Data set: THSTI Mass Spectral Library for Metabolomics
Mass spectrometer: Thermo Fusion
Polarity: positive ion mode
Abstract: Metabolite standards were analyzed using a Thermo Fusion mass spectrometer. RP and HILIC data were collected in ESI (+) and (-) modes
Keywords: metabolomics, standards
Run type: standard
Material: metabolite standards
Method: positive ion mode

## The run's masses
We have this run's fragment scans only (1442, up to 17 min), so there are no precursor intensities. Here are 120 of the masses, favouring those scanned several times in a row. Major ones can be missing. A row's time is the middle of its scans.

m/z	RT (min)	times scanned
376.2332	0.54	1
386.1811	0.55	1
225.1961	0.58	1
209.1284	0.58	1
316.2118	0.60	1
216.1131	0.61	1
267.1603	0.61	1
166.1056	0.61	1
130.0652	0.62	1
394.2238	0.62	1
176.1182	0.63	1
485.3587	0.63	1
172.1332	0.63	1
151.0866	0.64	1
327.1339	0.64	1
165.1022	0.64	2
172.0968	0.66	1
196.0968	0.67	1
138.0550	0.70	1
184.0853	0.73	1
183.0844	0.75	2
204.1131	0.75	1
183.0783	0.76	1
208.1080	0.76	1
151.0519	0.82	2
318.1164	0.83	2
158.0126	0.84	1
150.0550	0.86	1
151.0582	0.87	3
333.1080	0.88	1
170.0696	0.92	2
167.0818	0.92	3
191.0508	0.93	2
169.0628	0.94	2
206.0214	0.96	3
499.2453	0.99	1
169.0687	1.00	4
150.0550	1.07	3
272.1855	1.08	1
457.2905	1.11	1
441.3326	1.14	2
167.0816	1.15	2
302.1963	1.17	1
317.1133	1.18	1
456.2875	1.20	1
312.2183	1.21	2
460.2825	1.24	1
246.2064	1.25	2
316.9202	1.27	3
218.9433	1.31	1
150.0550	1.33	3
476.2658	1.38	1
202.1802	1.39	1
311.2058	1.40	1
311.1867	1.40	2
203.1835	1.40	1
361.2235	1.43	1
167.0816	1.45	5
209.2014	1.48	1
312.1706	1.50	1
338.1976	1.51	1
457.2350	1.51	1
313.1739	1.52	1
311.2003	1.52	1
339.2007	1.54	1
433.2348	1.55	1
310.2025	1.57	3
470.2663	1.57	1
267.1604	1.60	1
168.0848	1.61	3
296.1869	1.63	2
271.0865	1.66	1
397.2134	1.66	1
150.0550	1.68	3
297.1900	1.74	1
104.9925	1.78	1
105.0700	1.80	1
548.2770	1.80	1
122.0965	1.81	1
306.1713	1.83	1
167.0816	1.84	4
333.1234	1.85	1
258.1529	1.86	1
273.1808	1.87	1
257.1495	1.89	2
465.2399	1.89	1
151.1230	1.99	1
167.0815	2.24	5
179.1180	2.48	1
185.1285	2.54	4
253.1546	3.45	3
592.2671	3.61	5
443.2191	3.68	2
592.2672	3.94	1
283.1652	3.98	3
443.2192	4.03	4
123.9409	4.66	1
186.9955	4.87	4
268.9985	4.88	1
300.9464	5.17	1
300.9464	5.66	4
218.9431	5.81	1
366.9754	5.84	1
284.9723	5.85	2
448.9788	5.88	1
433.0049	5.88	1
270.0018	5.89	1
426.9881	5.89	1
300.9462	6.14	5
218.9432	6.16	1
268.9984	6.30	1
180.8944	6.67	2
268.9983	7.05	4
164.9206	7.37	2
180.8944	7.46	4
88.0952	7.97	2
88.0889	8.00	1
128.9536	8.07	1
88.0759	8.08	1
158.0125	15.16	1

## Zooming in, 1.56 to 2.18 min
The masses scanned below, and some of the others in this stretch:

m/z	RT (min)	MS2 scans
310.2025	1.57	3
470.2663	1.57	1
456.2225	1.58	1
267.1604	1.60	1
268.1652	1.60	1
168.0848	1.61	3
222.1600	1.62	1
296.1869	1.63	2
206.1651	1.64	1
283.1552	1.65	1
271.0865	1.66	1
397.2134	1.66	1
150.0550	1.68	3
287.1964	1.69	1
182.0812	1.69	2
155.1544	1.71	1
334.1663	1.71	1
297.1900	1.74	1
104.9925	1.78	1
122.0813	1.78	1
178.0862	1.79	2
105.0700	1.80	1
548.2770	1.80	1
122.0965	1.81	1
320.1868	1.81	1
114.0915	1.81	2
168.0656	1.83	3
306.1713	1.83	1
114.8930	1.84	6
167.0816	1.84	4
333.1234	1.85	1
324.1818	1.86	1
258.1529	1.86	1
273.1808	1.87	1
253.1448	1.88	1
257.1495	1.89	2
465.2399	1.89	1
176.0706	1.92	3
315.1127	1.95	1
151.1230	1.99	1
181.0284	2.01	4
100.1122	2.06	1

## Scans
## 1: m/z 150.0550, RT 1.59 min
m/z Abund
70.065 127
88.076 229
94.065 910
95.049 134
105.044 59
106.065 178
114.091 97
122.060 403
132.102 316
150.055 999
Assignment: The ion is C8H8NO2+.
Possible structures for C8H9NO3 [M+H-H2O]+ (probability):
0.18 Pyridoxal, Cc1ncc(CO)c(C=O)c1O
0.82 something else

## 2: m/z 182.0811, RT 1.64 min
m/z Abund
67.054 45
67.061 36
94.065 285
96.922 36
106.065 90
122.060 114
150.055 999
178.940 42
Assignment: Ion C9H12NO3+, likely [M+H]+ of C9H11NO3; structure open.
Possible structures for C9H11NO3 [M+H]+ (probability):
0.13 3-hydroxy-5-(methoxymethyl)-2-methylpyridine-4-carbaldehyde, COCc1cnc(C)c(O)c1C=O
0.07 1-methoxy-6-methyl-1,3-dihydrofuro[3,4-c]pyridin-7-ol, COC1OCc2cnc(C)c(O)c21
0.80 something else

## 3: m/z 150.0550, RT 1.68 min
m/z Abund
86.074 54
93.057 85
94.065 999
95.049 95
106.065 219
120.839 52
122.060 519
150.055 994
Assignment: The ion is C8H8NO2+. Class: Pyridines and derivatives.

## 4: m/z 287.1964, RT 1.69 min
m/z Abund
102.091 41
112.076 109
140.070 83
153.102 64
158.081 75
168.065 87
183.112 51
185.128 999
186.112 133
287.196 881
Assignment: Ion formula probably C14H27N2O4+.

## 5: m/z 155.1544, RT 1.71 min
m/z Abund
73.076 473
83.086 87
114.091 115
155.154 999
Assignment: The ion is C9H19N2+.
Possible structures for C9H18N2 [M+H]+ (probability):
0.14 N'-cyclohexyl-N,N-dimethylmethanimidamide, CN(C)C=NC1CCCCC1
0.11 N'-cyclohexylpropanimidamide, CCC(N)=NC1CCCCC1
0.03 N-cyclohexyl-N-methylethanimidamide, CC(=N)N(C)C1CCCCC1
0.72 something else

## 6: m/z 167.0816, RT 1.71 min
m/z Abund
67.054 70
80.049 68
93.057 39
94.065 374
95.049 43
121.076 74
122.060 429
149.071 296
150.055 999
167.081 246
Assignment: Ion C8H11N2O2+, likely [M+H]+ of C8H10N2O2; structure open.
Possible structures for C8H10N2O2 [M+H]+ (probability):
0.12 5-(hydroxymethyl)-4-methanimidoyl-2-methylpyridin-3-ol, Cc1ncc(CO)c(C=N)c1O
0.03 Cc1ncc(CN)c(C=O)c1O (in silico)
0.85 something else

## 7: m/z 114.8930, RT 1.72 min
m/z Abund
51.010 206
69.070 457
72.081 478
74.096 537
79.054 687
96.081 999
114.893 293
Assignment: Formula: undetermined. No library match.

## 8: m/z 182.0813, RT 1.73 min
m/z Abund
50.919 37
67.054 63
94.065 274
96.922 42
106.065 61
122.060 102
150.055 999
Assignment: Ion C9H12NO3+, likely [M+H]+ of C9H11NO3; structure open.
Possible structures for C9H11NO3 [M+H]+ (probability):
0.13 3-hydroxy-5-(methoxymethyl)-2-methylpyridine-4-carbaldehyde, COCc1cnc(C)c(O)c1C=O
0.07 1-methoxy-6-methyl-1,3-dihydrofuro[3,4-c]pyridin-7-ol, COC1OCc2cnc(C)c(O)c21
0.80 something else

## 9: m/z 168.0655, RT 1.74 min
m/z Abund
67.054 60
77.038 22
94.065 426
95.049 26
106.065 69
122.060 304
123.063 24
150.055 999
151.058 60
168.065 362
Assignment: Ion C8H10NO3+, likely [M+H]+ of C8H9NO3; structure open.
Possible structures for C8H9NO3 [M+H]+ (probability):
0.15 Pyridoxal, Cc1ncc(CO)c(C=O)c1O
0.85 something else

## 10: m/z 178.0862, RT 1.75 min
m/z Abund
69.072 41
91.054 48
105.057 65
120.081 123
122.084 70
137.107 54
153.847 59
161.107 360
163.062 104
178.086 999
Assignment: Ion C10H12NO2+, likely [M+H]+ of C10H11NO2; structure open.

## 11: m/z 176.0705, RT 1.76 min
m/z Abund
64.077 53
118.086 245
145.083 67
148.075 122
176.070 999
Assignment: Losses from the precursor: CO to 148.075. Ion C10H10NO2+, likely [M+H]+ of C10H9NO2; structure open.

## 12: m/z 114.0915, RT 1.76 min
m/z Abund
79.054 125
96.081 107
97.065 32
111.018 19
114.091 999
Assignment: Ion C6H12NO+, likely [M+H]+ of C6H11NO; structure open.
Possible structures for C6H11NO [M+H]+ (probability):
0.32 Caprolactam, OC1=NCCCCC1
0.15 Cyclohexanone oxime, ON=C1CCCCC1
0.53 something else

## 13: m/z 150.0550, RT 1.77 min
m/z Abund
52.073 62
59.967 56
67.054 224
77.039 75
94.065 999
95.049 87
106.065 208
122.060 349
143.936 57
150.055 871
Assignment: The ion is C8H8NO2+. Class: Pyridines and derivatives.

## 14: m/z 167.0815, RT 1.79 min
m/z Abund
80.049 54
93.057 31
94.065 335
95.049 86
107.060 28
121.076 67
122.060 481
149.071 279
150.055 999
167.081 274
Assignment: Ion C8H11N2O2+, likely [M+H]+ of C8H10N2O2; structure open.
Possible structures for C8H10N2O2 [M+H]+ (probability):
0.12 5-(hydroxymethyl)-4-methanimidoyl-2-methylpyridin-3-ol, Cc1ncc(CO)c(C=N)c1O
0.03 Cc1ncc(CN)c(C=O)c1O (in silico)
0.85 something else

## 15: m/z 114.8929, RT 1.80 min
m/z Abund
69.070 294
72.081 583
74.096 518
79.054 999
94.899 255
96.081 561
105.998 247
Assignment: Formula: undetermined. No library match.

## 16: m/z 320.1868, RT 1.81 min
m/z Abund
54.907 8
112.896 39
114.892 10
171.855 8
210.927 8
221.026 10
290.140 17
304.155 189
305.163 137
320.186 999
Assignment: Ion formula probably C19H22N5+.

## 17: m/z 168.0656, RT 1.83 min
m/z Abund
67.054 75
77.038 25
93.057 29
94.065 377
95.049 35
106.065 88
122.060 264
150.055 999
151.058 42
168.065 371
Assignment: Ion C8H10NO3+, likely [M+H]+ of C8H9NO3; structure open.

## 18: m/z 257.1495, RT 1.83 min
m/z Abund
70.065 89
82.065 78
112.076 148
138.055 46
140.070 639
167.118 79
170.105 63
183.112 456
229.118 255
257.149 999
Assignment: Losses from the precursor: C2H4 to 229.118. Small ions: 167.118 C9H15N2O+, 140.070 C7H10NO2+, 112.076 C6H10NO+, 82.065 C5H8N+, 70.065 C4H8N+. Tentative formulas, best first: C12H21N2O4+ 0.75. If right, neutral C12H20N2O4, [M+H]+. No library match.

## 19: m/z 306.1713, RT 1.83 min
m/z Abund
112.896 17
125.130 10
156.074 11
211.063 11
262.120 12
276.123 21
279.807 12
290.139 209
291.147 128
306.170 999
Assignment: Formula: undetermined. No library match.

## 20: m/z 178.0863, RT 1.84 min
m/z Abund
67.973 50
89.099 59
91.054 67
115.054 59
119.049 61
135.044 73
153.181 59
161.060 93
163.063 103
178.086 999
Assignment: Ion C10H12NO2+, likely [M+H]+ of C10H11NO2; structure open.

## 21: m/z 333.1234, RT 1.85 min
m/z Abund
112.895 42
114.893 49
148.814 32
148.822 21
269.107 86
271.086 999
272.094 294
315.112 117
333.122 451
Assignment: Losses from the precursor: H2O to 315.112. Ion formula probably C20H17N2O3+.
Possible structures for C20H16N2O3 [M+H]+ (probability):
0.07 Cc1cccc(C)c1-c1cn(-c2ccc(C(=O)O)c(O)c2)cc1C#N
0.06 CCc1c(-c2ccccc2)c(C#N)cn1-c1ccc(C(=O)O)c(O)c1
0.05 COc1ccc(-n2cc3c(=O)nccc-3c3ccccc32)cc1OC
0.05 COc1ccc(-c2cc(-c3ccccc3)[nH]c(=O)c2C#N)c(OC)c1
0.04 Cc1ccc(-c2cn(-c3ccc(C(=O)O)c(O)c3)cc2C#N)c(C)c1
0.73 something else

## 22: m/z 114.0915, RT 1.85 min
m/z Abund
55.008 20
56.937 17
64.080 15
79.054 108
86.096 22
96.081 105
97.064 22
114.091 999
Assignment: The ion is C6H12NO+.

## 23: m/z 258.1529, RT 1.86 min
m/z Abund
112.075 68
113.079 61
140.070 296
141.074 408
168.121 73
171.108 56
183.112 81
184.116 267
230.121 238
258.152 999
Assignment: Losses from the precursor: C2H4 to 230.121. Small ions: 140.070 C7H10NO2+, 112.075 C6H10NO+. Tentative formulas, best first: C13H24NO2S+ 0.47. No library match.

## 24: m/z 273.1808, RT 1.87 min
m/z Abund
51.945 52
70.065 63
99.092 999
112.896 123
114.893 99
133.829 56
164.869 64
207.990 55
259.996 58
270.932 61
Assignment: Ion formula probably C13H25N2O4+.

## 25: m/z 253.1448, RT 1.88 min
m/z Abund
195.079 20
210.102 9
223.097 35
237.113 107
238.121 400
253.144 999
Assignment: The ion is C15H17N4+.

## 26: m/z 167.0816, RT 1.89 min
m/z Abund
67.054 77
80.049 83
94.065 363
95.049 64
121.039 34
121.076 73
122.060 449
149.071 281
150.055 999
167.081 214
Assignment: Ion C8H11N2O2+, likely [M+H]+ of C8H10N2O2; structure open.
Possible structures for C8H10N2O2 [M+H]+ (probability):
0.12 5-(hydroxymethyl)-4-methanimidoyl-2-methylpyridin-3-ol, Cc1ncc(CO)c(C=N)c1O
0.03 Cc1ncc(CN)c(C=O)c1O (in silico)
0.85 something else

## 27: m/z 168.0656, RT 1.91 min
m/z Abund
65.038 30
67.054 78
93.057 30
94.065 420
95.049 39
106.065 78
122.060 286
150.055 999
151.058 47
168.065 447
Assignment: Ion C8H10NO3+, likely [M+H]+ of C8H9NO3; structure open.

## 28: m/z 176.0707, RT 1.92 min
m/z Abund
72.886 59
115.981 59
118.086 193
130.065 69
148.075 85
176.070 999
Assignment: Losses from the precursor: CO to 148.075, CH2O2 to 130.065. Ion C10H10NO2+, likely [M+H]+ of C10H9NO2; structure open.

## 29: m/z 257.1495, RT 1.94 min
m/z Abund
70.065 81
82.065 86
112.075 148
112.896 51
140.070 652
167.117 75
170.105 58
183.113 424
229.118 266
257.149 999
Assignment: Losses from the precursor: C2H4 to 229.118. Small ions: 140.070 C7H10NO2+, 112.075 C6H10NO+, 82.065 C5H8N+, 70.065 C4H8N+. Formula: undetermined. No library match.

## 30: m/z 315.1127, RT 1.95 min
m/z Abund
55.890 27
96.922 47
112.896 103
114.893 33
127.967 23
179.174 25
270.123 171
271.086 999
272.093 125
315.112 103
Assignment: Ion formula probably C20H15N2O2+.
Possible structures for C20H15N2O2 [M]+ (probability):
0.16 COc1ccc2c(c1)n1c(=O)c3cccc4cccc(c43)c1[n+]2C
0.84 something else

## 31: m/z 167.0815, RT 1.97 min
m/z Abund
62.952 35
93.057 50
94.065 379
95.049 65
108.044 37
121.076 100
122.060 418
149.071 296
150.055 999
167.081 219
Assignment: Ion C8H11N2O2+, likely [M+H]+ of C8H10N2O2; structure open.
Possible structures for C8H10N2O2 [M+H]+ (probability):
0.12 5-(hydroxymethyl)-4-methanimidoyl-2-methylpyridin-3-ol, Cc1ncc(CO)c(C=N)c1O
0.03 Cc1ncc(CN)c(C=O)c1O (in silico)
0.85 something else

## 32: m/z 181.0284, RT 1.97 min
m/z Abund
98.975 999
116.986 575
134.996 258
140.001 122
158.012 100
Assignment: Likely calcium adduct ion: CaC6H9N2O2+.

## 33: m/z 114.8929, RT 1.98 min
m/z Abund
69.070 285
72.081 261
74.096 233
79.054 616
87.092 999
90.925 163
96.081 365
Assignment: Formula: undetermined. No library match.

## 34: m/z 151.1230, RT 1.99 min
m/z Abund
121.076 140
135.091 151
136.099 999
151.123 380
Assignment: Ion C9H15N2+, likely [M+H]+ of C9H14N2; structure open.
Possible structures for C9H14N2 [M+H]+ (probability):
0.15 2-ethyl-3,5,6-trimethylpyrazine, CCc1nc(C)c(C)nc1C
0.07 3,5-diethyl-2-methylpyrazine, CCc1cnc(C)c(CC)n1
0.06 Diethylmethyl pyrazine, CCc1ncc(C)nc1CC
0.04 2,5-diethyl-3-methylpyrazine, CCc1cnc(CC)c(C)n1
0.68 something else

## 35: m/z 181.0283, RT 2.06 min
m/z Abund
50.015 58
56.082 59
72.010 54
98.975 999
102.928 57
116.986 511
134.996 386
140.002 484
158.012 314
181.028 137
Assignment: Likely calcium adduct ion: CaC6H9N2O2+.

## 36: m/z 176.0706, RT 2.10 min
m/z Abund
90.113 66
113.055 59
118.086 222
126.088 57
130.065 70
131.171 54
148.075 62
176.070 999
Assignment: Losses from the precursor: CO to 148.075, CH2O2 to 130.065. Ion formula probably C10H10NO2+.

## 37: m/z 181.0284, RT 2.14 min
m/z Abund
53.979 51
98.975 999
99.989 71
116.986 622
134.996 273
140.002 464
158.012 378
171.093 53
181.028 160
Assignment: Likely calcium adduct ion: CaC6H9N2O2+.

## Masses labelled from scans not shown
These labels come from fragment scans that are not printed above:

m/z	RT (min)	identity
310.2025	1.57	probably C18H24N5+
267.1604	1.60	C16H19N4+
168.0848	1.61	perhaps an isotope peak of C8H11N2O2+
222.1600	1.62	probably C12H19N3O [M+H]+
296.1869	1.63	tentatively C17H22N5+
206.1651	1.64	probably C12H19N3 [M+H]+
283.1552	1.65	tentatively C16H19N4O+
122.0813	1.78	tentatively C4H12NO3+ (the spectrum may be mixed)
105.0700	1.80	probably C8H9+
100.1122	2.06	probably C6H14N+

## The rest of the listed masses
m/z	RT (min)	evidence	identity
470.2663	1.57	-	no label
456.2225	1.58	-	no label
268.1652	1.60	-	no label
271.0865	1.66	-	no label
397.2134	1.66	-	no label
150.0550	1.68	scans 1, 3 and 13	C8H8NO2+
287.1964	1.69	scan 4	tentatively C14H27N2O4+
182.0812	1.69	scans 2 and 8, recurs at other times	probably C9H11NO3 [M+H]+ (perhaps background, or a peak's tail)
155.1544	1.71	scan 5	C9H19N2+
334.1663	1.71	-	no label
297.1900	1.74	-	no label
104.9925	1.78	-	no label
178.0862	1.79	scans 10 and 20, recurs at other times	probably C10H11NO2 [M+H]+ (perhaps background, or a peak's tail)
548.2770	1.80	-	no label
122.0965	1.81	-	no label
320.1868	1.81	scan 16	tentatively C19H22N5+
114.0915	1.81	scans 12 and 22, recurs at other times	probably C6H11NO [M+H]+ (perhaps background, or a peak's tail)
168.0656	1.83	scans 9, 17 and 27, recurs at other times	probably C8H9NO3 [M+H]+ (perhaps background, or a peak's tail)
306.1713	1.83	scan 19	no label
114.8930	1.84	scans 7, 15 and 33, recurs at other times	no label (perhaps background, or a peak's tail)
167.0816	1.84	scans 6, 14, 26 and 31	probably C8H10N2O2 [M+H]+
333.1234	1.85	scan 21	tentatively C20H17N2O3+
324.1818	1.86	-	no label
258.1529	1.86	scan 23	no label
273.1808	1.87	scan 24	tentatively C13H25N2O4+
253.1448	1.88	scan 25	C15H17N4+
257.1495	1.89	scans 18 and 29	no label
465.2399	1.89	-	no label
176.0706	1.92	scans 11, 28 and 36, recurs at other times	probably C10H9NO2 [M+H]+ (perhaps background, or a peak's tail)
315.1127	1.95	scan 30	tentatively C20H15N2O2+
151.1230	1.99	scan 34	probably C9H14N2 [M+H]+
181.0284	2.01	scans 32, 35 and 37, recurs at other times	probably a calcium adduct ion (perhaps background, or a peak's tail)